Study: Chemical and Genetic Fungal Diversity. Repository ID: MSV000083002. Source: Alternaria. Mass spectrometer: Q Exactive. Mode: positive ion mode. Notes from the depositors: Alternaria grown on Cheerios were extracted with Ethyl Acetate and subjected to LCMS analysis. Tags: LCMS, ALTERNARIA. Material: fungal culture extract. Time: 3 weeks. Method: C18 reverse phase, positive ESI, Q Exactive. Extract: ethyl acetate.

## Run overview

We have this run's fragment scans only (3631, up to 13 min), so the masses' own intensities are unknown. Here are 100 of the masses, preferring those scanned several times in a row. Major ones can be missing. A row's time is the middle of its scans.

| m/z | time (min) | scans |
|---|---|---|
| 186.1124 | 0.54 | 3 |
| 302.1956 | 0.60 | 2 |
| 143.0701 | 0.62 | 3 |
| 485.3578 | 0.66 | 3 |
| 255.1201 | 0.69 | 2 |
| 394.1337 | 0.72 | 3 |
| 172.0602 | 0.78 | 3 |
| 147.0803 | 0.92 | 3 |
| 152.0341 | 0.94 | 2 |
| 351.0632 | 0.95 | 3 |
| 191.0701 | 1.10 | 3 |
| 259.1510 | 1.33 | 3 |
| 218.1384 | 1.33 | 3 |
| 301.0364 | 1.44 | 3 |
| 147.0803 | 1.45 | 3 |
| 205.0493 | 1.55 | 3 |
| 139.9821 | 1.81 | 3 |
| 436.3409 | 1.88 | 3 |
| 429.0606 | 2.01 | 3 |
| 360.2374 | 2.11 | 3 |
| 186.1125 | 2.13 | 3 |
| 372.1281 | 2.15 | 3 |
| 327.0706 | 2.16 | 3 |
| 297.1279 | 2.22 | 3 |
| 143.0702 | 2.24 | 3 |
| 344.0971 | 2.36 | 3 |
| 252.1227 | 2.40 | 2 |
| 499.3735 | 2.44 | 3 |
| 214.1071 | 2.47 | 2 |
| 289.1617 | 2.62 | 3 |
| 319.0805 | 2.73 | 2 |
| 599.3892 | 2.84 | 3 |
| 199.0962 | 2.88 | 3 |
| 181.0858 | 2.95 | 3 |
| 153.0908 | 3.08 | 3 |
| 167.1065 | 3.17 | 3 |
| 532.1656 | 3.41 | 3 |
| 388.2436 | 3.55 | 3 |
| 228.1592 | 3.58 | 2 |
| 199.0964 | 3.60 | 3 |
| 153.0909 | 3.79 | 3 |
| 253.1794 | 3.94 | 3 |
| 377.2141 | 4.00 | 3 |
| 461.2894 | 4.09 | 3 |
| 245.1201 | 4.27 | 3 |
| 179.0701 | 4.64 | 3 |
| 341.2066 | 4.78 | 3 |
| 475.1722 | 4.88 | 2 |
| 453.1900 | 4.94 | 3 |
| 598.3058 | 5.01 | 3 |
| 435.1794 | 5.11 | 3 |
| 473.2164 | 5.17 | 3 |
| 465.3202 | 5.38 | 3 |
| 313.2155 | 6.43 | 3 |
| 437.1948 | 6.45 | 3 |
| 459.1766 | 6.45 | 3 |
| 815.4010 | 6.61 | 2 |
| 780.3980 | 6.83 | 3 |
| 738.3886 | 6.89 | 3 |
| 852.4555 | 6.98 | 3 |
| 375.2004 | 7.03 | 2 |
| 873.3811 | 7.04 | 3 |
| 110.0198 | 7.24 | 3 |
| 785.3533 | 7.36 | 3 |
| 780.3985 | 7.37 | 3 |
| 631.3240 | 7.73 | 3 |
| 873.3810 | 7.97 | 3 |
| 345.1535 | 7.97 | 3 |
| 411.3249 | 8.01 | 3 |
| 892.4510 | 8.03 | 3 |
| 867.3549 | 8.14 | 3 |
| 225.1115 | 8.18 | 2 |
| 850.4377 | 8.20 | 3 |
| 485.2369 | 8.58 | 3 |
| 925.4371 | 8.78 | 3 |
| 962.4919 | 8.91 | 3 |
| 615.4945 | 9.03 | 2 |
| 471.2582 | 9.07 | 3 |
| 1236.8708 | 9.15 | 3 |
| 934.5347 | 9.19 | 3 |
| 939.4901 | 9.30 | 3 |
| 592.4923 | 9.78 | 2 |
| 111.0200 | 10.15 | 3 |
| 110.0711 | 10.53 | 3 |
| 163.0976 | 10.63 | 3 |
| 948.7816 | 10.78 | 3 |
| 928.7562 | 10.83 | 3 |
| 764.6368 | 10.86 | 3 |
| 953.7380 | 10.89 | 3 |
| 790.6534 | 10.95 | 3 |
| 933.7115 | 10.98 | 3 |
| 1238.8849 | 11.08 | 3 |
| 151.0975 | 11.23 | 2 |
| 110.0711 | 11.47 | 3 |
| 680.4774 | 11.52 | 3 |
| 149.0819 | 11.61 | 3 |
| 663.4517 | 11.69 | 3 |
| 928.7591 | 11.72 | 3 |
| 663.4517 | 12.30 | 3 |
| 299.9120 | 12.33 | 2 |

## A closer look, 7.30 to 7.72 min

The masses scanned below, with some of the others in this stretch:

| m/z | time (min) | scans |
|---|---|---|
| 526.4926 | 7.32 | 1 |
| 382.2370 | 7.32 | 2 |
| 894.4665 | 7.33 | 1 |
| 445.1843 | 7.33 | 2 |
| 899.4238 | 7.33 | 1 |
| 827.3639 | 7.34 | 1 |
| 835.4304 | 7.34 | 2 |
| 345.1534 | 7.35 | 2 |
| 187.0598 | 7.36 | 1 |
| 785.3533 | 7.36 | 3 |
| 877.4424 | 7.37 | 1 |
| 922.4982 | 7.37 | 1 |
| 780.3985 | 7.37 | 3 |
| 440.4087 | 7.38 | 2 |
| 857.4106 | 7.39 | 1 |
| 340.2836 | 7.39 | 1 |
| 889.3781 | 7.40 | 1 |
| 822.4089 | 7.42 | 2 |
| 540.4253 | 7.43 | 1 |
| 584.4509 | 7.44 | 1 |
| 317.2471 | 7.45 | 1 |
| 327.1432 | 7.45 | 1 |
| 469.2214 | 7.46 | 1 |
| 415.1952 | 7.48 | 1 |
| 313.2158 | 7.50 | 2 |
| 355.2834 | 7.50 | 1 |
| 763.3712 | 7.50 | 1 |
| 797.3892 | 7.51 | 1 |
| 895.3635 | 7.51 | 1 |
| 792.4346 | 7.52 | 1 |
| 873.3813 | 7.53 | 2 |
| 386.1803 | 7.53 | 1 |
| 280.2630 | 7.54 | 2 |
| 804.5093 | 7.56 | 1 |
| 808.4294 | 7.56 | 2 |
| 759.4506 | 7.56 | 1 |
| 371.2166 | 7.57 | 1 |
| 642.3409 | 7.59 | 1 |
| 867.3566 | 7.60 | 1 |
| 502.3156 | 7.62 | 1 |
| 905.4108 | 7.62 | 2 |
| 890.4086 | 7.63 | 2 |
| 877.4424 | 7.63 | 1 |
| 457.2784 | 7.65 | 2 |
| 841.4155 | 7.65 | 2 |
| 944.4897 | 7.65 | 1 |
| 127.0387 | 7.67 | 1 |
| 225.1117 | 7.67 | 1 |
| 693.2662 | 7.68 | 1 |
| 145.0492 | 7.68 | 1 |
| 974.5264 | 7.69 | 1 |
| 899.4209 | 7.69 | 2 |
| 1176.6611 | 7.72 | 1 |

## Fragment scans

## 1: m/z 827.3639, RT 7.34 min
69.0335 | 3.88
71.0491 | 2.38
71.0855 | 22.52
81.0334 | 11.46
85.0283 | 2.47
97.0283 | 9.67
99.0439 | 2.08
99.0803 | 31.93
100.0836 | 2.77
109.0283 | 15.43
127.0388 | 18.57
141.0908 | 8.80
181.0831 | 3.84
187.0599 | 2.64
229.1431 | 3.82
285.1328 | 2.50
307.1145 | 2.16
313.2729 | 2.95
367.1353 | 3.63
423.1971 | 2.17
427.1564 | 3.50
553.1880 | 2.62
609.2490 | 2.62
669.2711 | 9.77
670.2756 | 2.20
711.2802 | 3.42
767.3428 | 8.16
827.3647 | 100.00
Best ion formula, uncertain: C38H60NaO18+. (p = 0.51).
Peak assignments: 69.0335 C4H5O+ | 71.0491 C4H7O+ | 71.0855 C5H11+ | 81.0334 C5H5O+ | 85.0283 C4H5O2+ | 97.0283 C5H5O2+ | 99.0439 C5H7O2+ | 99.0803 C6H11O+ | 109.0283 C6H5O2+ | 127.0388 C6H7O3+ | 141.0908 C8H13O2+ | 181.0831 C8H14NaO3+ | 187.0599 C8H11O5+ | 229.1431 C12H21O4+ | 285.1328 C14H21O6+ | 307.1145 C14H20NaO6+ | 313.2729 C19H37O3+ | 367.1353 C16H24NaO8+ | 423.1971 C20H32NaO8+ | 427.1564 C18H28NaO10+ | 553.1880 C24H34NaO13+ | 609.2490 C28H42NaO13+ | 669.2711 C30H46NaO15+ | 711.2802 C32H48NaO16+ | 767.3428 C36H56NaO16+ (loss of C2H4O2) | 827.3647 precursor

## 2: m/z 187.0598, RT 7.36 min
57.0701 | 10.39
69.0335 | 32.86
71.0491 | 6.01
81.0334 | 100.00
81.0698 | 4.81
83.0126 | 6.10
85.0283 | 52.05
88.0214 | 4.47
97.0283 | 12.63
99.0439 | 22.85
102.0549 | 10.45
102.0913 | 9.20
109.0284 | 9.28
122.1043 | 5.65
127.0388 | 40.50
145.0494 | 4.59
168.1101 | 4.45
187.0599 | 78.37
Composition C8H11O5+; not identified further. (p = 1.00).
Chance of each structure for C8H12O6 [M+H-H2O]+: CC(=O)OC1C(O)C2COC(O2)C1O 0.24 | CC(=O)OC1C2OCC(O2)C(O)C1O 0.23 | something else 0.53
Peak assignments: 57.0701 C4H9+ | 69.0335 C4H5O+ | 71.0491 C4H7O+ | 81.0334 C5H5O+ | 81.0698 C6H9+ | 83.0126 C4H3O2+ | 85.0283 C4H5O2+ | 97.0283 C5H5O2+ (loss of C3H6O3) | 99.0439 C5H7O2+ (loss of C3H4O3) | 109.0284 C6H5O2+ (loss of C2H6O3) | 127.0388 C6H7O3+ (loss of C2H4O2) | 145.0494 C6H9O4+ (loss of C2H2O) | 187.0599 precursor

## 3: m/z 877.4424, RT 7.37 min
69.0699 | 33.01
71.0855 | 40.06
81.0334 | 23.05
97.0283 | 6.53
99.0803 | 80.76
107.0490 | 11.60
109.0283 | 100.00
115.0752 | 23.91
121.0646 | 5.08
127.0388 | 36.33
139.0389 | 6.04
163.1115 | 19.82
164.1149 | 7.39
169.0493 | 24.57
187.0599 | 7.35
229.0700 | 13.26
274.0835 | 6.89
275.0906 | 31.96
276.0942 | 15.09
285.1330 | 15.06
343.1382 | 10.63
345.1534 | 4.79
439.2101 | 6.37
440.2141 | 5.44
Best ion formula, uncertain: C42H69O19+. (p = 0.67).
Peak assignments: 69.0699 C5H9+ | 71.0855 C5H11+ | 81.0334 C5H5O+ | 97.0283 C5H5O2+ | 99.0803 C6H11O+ | 107.0490 C7H7O+ | 109.0283 C6H5O2+ | 115.0752 C6H11O2+ | 121.0646 C8H9O+ | 127.0388 C6H7O3+ | 139.0389 C7H7O3+ | 163.1115 C11H15O+ | 169.0493 C8H9O4+ | 187.0599 C8H11O5+ | 229.0700 C10H13O6+ | 275.0906 C15H15O5+ | 285.1330 C14H21O6+ | 343.1382 C16H23O8+ | 345.1534 C16H25O8+ | 439.2101 C26H31O6+

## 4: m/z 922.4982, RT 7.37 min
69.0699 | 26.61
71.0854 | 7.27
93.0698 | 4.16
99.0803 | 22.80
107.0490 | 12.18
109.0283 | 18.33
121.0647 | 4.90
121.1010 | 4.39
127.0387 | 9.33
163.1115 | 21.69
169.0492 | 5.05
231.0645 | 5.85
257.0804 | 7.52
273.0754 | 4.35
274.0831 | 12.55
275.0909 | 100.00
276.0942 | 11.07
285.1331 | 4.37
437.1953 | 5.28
Fragments with one fitting formula: 169.0492 C8H9O4+, 163.1115 C11H15O+, 127.0387 C6H7O3+, 109.0283 C6H5O2+, 107.0490 C7H7O+, 99.0803 C6H11O+, 71.0854 C5H11+, 69.0699 C5H9+. No formula scored well. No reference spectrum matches.

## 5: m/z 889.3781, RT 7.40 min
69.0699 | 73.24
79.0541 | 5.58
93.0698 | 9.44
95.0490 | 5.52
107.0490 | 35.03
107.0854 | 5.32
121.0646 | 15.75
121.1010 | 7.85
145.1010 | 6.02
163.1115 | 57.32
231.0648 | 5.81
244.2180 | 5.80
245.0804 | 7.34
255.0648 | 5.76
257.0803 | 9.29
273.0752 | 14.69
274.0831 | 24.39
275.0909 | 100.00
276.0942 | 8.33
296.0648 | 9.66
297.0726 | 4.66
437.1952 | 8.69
Fragments with one fitting formula: 163.1115 C11H15O+, 145.1010 C11H13+, 121.1010 C9H13+, 121.0646 C8H9O+, 107.0854 C8H11+, 107.0490 C7H7O+, 95.0490 C6H7O+, 93.0698 C7H9+, 79.0541 C6H7+, 69.0699 C5H9+. No formula scored well. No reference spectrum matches.

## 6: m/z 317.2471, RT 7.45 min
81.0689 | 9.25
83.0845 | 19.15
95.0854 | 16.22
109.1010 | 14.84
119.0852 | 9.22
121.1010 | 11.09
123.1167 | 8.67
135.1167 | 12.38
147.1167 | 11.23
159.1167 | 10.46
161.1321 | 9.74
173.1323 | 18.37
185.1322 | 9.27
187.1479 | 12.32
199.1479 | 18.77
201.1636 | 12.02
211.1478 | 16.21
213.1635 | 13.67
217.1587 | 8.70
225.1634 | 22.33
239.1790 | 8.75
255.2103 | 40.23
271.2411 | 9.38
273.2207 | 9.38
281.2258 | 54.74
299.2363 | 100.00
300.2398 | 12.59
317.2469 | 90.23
C21H33O2+; most likely C21H32O2 as [M+H]+. No structure assigned. (p = 0.73).
Chance of each structure for C21H32O2 [M+H]+: 5beta-pregnan-3,20-dione, CC(=O)C1CCC2C3CCC4CC(=O)CCC4(C)C3CCC12C 0.16 | CC12CCC(O)CC1=CCC1C2CCC2(C)C(CC=O)CCC12 0.04 | something else 0.80
Peak assignments: 81.0689 C6H9+ | 83.0845 C6H11+ | 95.0854 C7H11+ | 109.1010 C8H13+ | 119.0852 C9H11+ | 121.1010 C9H13+ | 123.1167 C9H15+ | 135.1167 C10H15+ | 147.1167 C11H15+ | 159.1167 C12H15+ | 161.1321 C12H17+ | 173.1323 C13H17+ | 185.1322 C14H17+ | 187.1479 C14H19+ | 199.1479 C15H19+ | 201.1636 C15H21+ | 213.1635 C16H21+ | 217.1587 C15H21O+ | 239.1790 C18H23+ | 255.2103 C19H27+ (loss of C2H6O2) | 271.2411 C20H31+ (loss of CH2O2) | 273.2207 C19H29O+ (loss of C2H4O) | 281.2258 C21H29+ (loss of 2 H2O) | 299.2363 C21H31O+ (loss of H2O) | 317.2469 precursor

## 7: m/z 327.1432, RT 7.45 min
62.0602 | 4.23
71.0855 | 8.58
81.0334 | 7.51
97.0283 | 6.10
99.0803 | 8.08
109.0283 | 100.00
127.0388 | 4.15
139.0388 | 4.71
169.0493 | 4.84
Composition C16H23O7+; not identified further. (p = 0.99).
Peak assignments: 71.0855 C5H11+ | 81.0334 C5H5O+ | 97.0283 C5H5O2+ | 99.0803 C6H11O+ | 109.0283 C6H5O2+ | 127.0388 C6H7O3+ | 139.0388 C7H7O3+ | 169.0493 C8H9O4+

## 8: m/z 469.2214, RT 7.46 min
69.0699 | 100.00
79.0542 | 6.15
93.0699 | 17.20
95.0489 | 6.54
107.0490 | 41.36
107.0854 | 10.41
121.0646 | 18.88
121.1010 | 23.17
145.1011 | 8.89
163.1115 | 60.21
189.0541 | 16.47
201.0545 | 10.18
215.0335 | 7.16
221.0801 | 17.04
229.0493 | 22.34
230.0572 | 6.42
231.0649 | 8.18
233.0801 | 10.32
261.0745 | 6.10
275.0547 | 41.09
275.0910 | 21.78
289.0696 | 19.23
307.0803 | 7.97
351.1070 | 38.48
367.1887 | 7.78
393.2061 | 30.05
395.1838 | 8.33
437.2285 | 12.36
Composition C27H33O7+; not identified further. (p = 0.94).
Peak assignments: 69.0699 C5H9+ | 79.0542 C6H7+ | 93.0699 C7H9+ | 95.0489 C6H7O+ | 107.0490 C7H7O+ | 107.0854 C8H11+ | 121.0646 C8H9O+ | 121.1010 C9H13+ | 145.1011 C11H13+ | 163.1115 C11H15O+ | 189.0541 C11H9O3+ | 201.0545 C12H9O3+ | 215.0335 C12H7O4+ | 221.0801 C12H13O4+ | 229.0493 C13H9O4+ | 231.0649 C13H11O4+ | 233.0801 C13H13O4+ | 261.0745 C14H13O5+ | 275.0547 C14H11O6+ | 275.0910 C15H15O5+ | 289.0696 C15H13O6+ | 307.0803 C15H15O7+ | 367.1887 C23H27O4+ | 393.2061 C25H29O4+ (loss of C2H4O3) | 395.1838 C24H27O5+ (loss of C3H6O2)

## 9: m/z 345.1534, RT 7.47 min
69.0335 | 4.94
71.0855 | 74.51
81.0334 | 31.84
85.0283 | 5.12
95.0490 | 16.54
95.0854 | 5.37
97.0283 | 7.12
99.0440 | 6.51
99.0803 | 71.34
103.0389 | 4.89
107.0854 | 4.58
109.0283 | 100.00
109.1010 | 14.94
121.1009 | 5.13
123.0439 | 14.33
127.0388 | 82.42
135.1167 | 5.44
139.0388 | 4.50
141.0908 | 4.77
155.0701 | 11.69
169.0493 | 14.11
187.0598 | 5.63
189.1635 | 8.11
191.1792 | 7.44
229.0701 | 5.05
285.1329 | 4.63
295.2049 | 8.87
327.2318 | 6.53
Best ion formula, uncertain: C16H25O8+. (p = 0.88).
Peak assignments: 69.0335 C4H5O+ | 71.0855 C5H11+ | 81.0334 C5H5O+ | 85.0283 C4H5O2+ | 95.0490 C6H7O+ | 95.0854 C7H11+ | 97.0283 C5H5O2+ | 99.0440 C5H7O2+ | 99.0803 C6H11O+ | 103.0389 C4H7O3+ | 107.0854 C8H11+ | 109.0283 C6H5O2+ | 109.1010 C8H13+ | 121.1009 C9H13+ | 123.0439 C7H7O2+ | 127.0388 C6H7O3+ | 135.1167 C10H15+ | 139.0388 C7H7O3+ | 141.0908 C8H13O2+ | 155.0701 C8H11O3+ | 169.0493 C8H9O4+ | 187.0598 C8H11O5+ | 189.1635 C14H21+ | 229.0701 C10H13O6+ | 285.1329 C14H21O6+ (loss of C2H4O2)

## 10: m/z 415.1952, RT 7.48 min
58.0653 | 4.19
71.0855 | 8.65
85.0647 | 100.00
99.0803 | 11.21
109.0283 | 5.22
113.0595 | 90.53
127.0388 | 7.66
Fragments with one fitting formula: 127.0388 C6H7O3+, 113.0595 C6H9O2+, 109.0283 C6H5O2+, 99.0803 C6H11O+, 85.0647 C5H9O+, 71.0855 C5H11+. No formula scored well. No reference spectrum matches.

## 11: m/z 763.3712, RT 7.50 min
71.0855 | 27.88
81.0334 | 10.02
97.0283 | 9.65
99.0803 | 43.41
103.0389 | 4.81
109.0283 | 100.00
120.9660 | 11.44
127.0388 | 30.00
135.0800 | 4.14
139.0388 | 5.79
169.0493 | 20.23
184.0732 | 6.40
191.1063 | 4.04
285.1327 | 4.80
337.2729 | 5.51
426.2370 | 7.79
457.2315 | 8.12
Fragments with one fitting formula: 169.0493 C8H9O4+, 139.0388 C7H7O3+, 127.0388 C6H7O3+, 109.0283 C6H5O2+, 99.0803 C6H11O+, 97.0283 C5H5O2+, 81.0334 C5H5O+, 71.0855 C5H11+. No formula scored well. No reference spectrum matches.

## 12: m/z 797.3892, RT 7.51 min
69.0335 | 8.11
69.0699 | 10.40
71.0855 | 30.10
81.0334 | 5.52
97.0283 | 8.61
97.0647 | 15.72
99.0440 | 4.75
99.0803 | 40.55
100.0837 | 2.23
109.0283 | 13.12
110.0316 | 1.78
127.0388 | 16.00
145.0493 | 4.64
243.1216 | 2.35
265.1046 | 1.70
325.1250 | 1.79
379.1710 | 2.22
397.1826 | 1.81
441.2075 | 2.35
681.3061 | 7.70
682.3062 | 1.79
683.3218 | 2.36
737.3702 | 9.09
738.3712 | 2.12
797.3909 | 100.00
Best ion formula, uncertain: C38H62NaO16+. Another ion of the same compound would help confirm this. (p = 0.72).
Peak assignments: 69.0335 C4H5O+ | 69.0699 C5H9+ | 71.0855 C5H11+ | 81.0334 C5H5O+ | 97.0283 C5H5O2+ | 97.0647 C6H9O+ | 99.0440 C5H7O2+ | 99.0803 C6H11O+ | 109.0283 C6H5O2+ | 127.0388 C6H7O3+ | 145.0493 C6H9O4+ | 243.1216 C12H19O5+ | 265.1046 C12H18NaO5+ | 325.1250 C14H22NaO7+ | 379.1710 C18H28NaO7+ | 397.1826 C18H30NaO8+ | 441.2075 C20H34NaO9+ | 681.3061 C32H50NaO14+ | 683.3218 C32H52NaO14+ | 737.3702 C36H58NaO14+ (loss of C2H4O2) | 797.3909 precursor

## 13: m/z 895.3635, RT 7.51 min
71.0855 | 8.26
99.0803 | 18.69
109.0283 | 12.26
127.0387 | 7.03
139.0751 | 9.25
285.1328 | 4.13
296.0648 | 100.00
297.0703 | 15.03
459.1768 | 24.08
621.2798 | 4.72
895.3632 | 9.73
Fragments with one fitting formula: 127.0387 C6H7O3+, 109.0283 C6H5O2+, 99.0803 C6H11O+, 71.0855 C5H11+. No formula scored well. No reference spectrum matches.

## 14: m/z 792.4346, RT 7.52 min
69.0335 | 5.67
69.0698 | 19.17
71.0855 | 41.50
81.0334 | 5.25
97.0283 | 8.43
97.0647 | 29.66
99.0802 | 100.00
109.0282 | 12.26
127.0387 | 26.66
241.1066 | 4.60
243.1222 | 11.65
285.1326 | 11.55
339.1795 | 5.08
Best ion formula, uncertain: C38H66NO16+. (p = 0.77).
Peak assignments: 69.0335 C4H5O+ | 69.0698 C5H9+ | 71.0855 C5H11+ | 81.0334 C5H5O+ | 97.0283 C5H5O2+ | 97.0647 C6H9O+ | 99.0802 C6H11O+ | 109.0282 C6H5O2+ | 127.0387 C6H7O3+ | 241.1066 C12H17O5+ | 243.1222 C12H19O5+ | 285.1326 C14H21O6+ | 339.1795 C18H27O6+

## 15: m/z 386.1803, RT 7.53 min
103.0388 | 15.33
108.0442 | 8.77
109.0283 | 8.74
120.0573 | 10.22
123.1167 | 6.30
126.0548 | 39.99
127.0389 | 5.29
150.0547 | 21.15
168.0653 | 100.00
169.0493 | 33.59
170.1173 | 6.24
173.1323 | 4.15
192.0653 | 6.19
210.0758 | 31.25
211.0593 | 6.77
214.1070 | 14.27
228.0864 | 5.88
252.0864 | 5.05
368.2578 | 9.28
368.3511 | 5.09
Composition C18H28NO8+; not identified further. (p = 0.99).
Peak assignments: 103.0388 C4H7O3+ | 108.0442 C6H6NO+ | 109.0283 C6H5O2+ | 120.0573 C8H8O+• | 123.1167 C9H15+ | 126.0548 C6H8NO2+ | 127.0389 C6H7O3+ | 150.0547 C8H8NO2+ | 168.0653 C8H10NO3+ | 169.0493 C8H9O4+ | 170.1173 C9H16NO2+ | 173.1323 C13H17+ | 192.0653 C10H10NO3+ | 210.0758 C10H12NO4+ | 211.0593 C10H11O5+ | 214.1070 C10H16NO4+ | 228.0864 C10H14NO5+ | 252.0864 C12H14NO5+

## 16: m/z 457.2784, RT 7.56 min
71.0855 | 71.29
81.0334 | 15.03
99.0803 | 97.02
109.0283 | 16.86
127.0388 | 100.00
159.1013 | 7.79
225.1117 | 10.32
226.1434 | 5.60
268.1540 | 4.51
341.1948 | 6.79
Composition C24H41O8+; not identified further. (p = 0.98).
Peak assignments: 71.0855 C5H11+ | 81.0334 C5H5O+ | 99.0803 C6H11O+ | 109.0283 C6H5O2+ | 127.0388 C6H7O3+ | 159.1013 C8H15O3+ | 225.1117 C12H17O4+ | 341.1948 C18H29O6+

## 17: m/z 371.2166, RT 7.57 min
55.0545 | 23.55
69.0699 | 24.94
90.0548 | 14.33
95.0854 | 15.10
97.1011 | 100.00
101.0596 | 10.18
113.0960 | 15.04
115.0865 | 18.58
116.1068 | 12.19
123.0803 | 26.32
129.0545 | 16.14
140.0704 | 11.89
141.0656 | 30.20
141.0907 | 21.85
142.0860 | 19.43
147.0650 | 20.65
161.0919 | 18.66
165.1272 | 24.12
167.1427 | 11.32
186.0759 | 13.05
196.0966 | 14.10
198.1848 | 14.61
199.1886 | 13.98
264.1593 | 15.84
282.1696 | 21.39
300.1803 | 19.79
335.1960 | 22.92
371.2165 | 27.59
Best ion formula, uncertain: C18H31N2O6+. Another ion of the same compound would help confirm this. (p = 0.71).
Peak assignments: 55.0545 C4H7+ | 69.0699 C5H9+ | 90.0548 C3H8NO2+ | 95.0854 C7H11+ | 97.1011 C7H13+ | 101.0596 C5H9O2+ | 113.0960 C7H13O+ | 115.0865 C5H11N2O+ | 116.1068 C6H14NO+ | 123.0803 C8H11O+ | 129.0545 C6H9O3+ | 140.0704 C7H10NO2+ | 141.0656 C6H9N2O2+ | 141.0907 C8H13O2+ | 142.0860 C7H12NO2+ | 147.0650 C6H11O4+ | 161.0919 C6H13N2O3+ | 165.1272 C11H17O+ | 167.1427 C11H19O+ | 186.0759 C8H12NO4+ | 196.0966 C10H14NO3+ | 198.1848 C12H24NO+ | 264.1593 C15H22NO3+ | 282.1696 C15H24NO4+ (loss of C3H7NO2) | 300.1803 C15H26NO5+ (loss of C3H5NO) | 335.1960 C18H27N2O4+ (loss of 2 H2O) | 371.2165 precursor

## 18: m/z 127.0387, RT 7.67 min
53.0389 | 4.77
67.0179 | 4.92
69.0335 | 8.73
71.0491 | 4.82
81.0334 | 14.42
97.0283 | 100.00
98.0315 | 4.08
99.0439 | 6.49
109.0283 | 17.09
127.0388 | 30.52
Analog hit: Vanillin | COc1cc(C=O)ccc1O | [M+H]+ | delta -26.0157 | -C2H2. That gives C6H6O3 ([M+H]+). Suggests C2H2 fewer. Treat the relationship as a lead only.
Peak assignments: 53.0389 C4H5+ (loss of C2H2O3) | 69.0335 C4H5O+ (loss of C2H2O2) | 71.0491 C4H7O+ (loss of C2O2) | 81.0334 C5H5O+ (loss of CH2O2) | 97.0283 C5H5O2+ (loss of CH2O) | 99.0439 C5H7O2+ (loss of CO) | 109.0283 C6H5O2+ (loss of H2O) | 127.0388 precursor

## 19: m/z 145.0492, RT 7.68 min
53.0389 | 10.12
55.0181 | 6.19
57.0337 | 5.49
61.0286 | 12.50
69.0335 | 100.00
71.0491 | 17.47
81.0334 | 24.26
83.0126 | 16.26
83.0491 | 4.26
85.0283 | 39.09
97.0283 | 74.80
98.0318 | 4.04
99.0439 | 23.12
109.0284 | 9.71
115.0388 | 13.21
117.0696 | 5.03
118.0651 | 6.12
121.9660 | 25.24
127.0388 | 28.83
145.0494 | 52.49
Composition C6H9O4+; not identified further. (p = 1.00).
Peak assignments: 53.0389 C4H5+ (loss of C2H4O4) | 55.0181 C3H3O+ (loss of C3H6O3) | 57.0337 C3H5O+ (loss of C3H4O3) | 61.0286 C2H5O2+ (loss of C4H4O2) | 69.0335 C4H5O+ (loss of C2H4O3) | 71.0491 C4H7O+ (loss of C2H2O3) | 81.0334 C5H5O+ (loss of CH2O2 + H2O) | 83.0126 C4H3O2+ (loss of C2H6O2) | 83.0491 C5H7O+ (loss of CH2O3) | 85.0283 C4H5O2+ (loss of C2H4O2) | 97.0283 C5H5O2+ (loss of CH4O2) | 99.0439 C5H7O2+ (loss of CH2O2) | 109.0284 C6H5O2+ (loss of 2 H2O) | 115.0388 C5H7O3+ (loss of CH2O) | 127.0388 C6H7O3+ (loss of H2O) | 145.0494 precursor

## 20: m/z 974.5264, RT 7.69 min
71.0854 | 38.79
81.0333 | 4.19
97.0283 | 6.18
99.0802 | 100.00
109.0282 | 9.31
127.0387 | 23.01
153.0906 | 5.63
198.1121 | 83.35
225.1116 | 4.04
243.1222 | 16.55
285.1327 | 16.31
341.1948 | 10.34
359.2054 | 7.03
Fragments with one fitting formula: 127.0387 C6H7O3+, 109.0282 C6H5O2+, 99.0802 C6H11O+, 97.0283 C5H5O2+, 71.0854 C5H11+. No formula scored well. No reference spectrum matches.

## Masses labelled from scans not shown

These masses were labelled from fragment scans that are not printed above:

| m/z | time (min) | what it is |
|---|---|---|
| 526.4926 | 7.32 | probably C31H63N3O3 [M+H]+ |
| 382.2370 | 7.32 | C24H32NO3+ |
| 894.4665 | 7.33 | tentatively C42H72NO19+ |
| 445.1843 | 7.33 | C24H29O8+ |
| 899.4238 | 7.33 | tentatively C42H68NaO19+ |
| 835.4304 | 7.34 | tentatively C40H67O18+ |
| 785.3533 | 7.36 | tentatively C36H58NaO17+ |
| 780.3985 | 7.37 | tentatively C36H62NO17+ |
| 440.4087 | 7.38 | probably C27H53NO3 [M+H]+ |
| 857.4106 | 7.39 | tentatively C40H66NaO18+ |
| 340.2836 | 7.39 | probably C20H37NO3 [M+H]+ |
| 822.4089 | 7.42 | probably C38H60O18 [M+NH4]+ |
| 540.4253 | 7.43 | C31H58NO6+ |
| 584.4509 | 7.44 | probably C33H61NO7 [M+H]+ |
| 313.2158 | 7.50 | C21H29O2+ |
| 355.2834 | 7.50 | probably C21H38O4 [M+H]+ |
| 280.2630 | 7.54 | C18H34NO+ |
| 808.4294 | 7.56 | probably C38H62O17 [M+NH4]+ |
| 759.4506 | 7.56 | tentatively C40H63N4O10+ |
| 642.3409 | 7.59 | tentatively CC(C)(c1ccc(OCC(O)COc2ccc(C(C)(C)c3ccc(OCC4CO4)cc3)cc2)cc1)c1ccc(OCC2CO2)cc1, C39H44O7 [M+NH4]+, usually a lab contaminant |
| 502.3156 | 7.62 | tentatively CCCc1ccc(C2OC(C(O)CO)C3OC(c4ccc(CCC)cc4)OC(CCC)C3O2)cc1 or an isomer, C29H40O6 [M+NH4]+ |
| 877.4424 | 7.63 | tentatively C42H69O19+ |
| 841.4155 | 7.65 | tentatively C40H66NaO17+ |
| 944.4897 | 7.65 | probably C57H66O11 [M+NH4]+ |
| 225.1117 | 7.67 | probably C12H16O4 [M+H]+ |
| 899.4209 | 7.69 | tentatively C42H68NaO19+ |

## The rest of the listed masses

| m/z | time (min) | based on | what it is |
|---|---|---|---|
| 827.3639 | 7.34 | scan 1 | tentatively C38H60NaO18+ |
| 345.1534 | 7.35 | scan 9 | tentatively C16H25O8+ |
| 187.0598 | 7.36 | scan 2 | C8H11O5+ |
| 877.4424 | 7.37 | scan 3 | tentatively C42H69O19+ |
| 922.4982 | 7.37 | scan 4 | unlabelled |
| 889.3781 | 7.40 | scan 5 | unlabelled |
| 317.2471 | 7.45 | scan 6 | probably C21H32O2 [M+H]+ |
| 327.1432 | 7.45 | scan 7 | C16H23O7+ |
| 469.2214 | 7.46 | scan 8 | C27H33O7+ |
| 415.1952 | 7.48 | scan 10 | unlabelled |
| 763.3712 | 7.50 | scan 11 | unlabelled |
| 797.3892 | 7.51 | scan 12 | tentatively C38H62NaO16+ |
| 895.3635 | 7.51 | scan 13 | unlabelled |
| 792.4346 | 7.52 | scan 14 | tentatively C38H66NO16+ |
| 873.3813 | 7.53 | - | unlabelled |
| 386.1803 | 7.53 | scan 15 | C18H28NO8+ |
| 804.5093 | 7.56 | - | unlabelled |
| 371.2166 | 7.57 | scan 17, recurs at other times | tentatively C18H31N2O6+ (perhaps background, or a peak's tail) |
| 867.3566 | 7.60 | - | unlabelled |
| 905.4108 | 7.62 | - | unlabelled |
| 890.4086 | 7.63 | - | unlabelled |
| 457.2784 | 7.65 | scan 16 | C24H41O8+ |
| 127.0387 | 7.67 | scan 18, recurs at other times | probably C6H6O3 [M+H]+ (perhaps background, or a peak's tail) |
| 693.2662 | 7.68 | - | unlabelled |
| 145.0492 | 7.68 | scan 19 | C6H9O4+ |
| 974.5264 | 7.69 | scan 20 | unlabelled |
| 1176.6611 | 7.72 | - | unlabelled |